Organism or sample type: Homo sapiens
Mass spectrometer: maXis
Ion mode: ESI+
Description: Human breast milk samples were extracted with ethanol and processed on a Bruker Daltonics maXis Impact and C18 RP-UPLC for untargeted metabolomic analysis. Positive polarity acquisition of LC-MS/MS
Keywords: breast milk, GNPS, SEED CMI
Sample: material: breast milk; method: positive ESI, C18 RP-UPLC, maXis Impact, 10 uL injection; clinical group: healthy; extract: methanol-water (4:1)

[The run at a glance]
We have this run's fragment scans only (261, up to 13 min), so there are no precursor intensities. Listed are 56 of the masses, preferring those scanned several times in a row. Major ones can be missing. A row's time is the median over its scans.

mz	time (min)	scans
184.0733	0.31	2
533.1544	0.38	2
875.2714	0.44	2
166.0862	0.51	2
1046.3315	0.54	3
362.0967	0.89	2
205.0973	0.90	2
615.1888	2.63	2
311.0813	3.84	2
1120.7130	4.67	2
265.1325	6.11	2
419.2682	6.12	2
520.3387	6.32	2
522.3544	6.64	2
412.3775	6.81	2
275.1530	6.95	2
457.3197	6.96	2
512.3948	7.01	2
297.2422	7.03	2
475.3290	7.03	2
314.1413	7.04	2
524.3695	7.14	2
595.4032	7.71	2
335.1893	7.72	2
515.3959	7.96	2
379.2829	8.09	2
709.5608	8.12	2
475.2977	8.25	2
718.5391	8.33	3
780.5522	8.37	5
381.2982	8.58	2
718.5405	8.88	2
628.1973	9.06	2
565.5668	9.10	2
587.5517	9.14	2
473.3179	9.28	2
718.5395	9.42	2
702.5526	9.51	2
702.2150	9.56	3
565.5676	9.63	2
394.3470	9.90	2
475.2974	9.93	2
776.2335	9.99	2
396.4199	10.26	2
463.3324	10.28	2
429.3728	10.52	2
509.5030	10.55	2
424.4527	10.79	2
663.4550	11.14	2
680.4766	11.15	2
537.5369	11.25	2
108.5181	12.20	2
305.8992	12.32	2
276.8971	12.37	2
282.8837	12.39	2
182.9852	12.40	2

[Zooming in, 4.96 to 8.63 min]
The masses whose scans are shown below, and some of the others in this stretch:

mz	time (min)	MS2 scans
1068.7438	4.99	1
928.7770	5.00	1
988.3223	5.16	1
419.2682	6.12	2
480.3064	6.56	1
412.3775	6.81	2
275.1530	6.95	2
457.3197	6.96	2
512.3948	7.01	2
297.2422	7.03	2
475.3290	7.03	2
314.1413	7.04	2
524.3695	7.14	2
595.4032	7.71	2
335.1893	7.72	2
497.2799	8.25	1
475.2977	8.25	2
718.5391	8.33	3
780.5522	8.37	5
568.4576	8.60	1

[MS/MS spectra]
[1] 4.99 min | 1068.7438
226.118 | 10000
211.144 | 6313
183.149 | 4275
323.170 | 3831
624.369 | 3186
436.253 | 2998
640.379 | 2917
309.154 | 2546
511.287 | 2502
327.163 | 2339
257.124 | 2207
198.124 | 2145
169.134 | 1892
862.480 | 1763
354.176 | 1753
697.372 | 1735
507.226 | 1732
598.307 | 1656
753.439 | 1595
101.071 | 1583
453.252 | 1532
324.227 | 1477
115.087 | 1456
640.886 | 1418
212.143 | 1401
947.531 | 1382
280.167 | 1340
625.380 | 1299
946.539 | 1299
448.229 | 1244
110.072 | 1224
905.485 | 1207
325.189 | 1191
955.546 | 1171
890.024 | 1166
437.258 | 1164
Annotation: By mass alone: 169.134 C9H17N2O+, 115.087 C5H11N2O+, 110.072 C5H8N3+, 101.071 C4H9N2O+. Formula: undetermined. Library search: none.

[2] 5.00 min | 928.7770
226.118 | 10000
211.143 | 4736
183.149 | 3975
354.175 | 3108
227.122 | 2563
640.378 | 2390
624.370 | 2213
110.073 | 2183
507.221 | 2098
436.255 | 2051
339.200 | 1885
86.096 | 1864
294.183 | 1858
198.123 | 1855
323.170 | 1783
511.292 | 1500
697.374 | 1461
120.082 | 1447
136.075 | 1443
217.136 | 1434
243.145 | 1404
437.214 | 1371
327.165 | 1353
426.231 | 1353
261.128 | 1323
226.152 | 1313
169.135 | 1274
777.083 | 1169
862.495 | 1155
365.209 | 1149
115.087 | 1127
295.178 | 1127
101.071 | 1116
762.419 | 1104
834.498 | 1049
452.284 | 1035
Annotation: By mass alone: 120.082 C8H10N+, 115.087 C5H11N2O+, 101.071 C4H9N2O+, 86.096 C5H12N+. Formula: undetermined. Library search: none.

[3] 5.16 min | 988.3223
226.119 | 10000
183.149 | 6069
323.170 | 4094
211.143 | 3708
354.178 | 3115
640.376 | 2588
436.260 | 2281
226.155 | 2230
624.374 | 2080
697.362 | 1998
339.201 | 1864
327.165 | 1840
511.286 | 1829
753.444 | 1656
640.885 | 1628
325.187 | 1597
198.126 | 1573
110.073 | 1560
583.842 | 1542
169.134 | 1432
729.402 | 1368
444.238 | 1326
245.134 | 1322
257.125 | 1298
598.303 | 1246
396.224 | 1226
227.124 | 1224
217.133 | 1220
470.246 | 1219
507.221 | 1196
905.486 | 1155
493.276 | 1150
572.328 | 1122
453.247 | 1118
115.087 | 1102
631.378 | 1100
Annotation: By mass alone: 169.134 C9H17N2O+, 115.087 C5H11N2O+. Formula: undetermined. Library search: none.

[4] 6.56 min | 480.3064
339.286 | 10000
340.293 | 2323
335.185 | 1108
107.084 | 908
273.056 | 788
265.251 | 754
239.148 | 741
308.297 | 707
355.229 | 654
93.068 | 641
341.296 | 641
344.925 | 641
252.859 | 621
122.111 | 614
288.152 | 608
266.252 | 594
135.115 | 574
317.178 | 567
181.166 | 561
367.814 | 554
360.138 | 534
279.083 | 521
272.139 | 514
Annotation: Composition C23H47NO7P+; not identified further. This scan alone may not settle the call.

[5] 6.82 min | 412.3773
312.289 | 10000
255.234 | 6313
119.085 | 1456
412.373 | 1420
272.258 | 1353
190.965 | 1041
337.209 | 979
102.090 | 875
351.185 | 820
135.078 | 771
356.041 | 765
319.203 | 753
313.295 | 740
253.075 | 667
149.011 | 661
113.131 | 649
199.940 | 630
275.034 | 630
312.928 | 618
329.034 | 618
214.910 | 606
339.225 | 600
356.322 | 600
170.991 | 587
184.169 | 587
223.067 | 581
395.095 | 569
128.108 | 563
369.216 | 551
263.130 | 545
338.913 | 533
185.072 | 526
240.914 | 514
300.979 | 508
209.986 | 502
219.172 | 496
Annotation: Composition C25H50NO3+; not identified further. This scan alone may not settle the call.

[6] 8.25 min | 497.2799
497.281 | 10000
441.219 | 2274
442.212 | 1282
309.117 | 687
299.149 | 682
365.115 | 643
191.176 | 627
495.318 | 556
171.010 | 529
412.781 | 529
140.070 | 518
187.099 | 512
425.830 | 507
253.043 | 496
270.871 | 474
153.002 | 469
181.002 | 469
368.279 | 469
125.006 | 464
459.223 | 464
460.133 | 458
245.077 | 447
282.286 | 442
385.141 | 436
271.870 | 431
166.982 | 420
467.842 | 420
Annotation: Composition C28H43NaO4P+; not identified further. Another ion of the same compound would help confirm this.

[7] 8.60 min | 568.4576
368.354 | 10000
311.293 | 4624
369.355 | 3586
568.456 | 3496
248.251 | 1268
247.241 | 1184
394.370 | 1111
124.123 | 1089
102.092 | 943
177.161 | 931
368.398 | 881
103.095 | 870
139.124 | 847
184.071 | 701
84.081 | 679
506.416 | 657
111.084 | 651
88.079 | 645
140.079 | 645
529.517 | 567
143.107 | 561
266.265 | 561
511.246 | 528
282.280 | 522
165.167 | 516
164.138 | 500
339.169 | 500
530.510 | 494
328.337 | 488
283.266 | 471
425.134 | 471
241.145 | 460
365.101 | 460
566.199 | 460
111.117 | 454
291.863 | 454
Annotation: Ion C33H62NO6+, likely [M+H]+ of C33H61NO6; structure open. This scan alone may not settle the call. Estimated probability 0.82.
Fragment ions:
  m/z 84.081 C5H10N+
  m/z 102.092 C5H12NO+
  m/z 111.117 C8H15+
  m/z 143.107 C8H15O2+
  m/z 241.145 C13H21O4+
  m/z 282.280 C18H36NO+
  m/z 368.354 C23H46NO2+
  m/z 394.370 C25H48NO2+
  m/z 568.456 C33H62NO6+ precursor
Ranked candidates for C33H61NO6 [M+H]+:
  18% CCCCCCCCCCCCCCCCCC(=O)OCCN1C(C)(C)CC(OC(=O)CCC(=O)O)CC1(C)C (in silico)
  82% something else

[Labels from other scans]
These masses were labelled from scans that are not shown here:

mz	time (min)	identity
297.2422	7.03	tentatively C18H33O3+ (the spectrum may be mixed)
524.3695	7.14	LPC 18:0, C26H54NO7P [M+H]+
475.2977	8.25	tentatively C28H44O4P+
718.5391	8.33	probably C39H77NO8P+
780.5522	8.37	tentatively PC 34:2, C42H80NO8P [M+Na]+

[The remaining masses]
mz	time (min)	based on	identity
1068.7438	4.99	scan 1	unlabelled
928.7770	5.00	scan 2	unlabelled
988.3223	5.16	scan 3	unlabelled
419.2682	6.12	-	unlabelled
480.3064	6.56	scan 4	probably C23H47NO7P+
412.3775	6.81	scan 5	probably C25H50NO3+
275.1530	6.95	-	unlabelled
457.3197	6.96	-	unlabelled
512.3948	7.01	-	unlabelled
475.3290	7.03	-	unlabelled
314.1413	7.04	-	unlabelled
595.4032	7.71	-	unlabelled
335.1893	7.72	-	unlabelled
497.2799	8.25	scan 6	probably C28H43NaO4P+
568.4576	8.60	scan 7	probably C33H61NO6 [M+H]+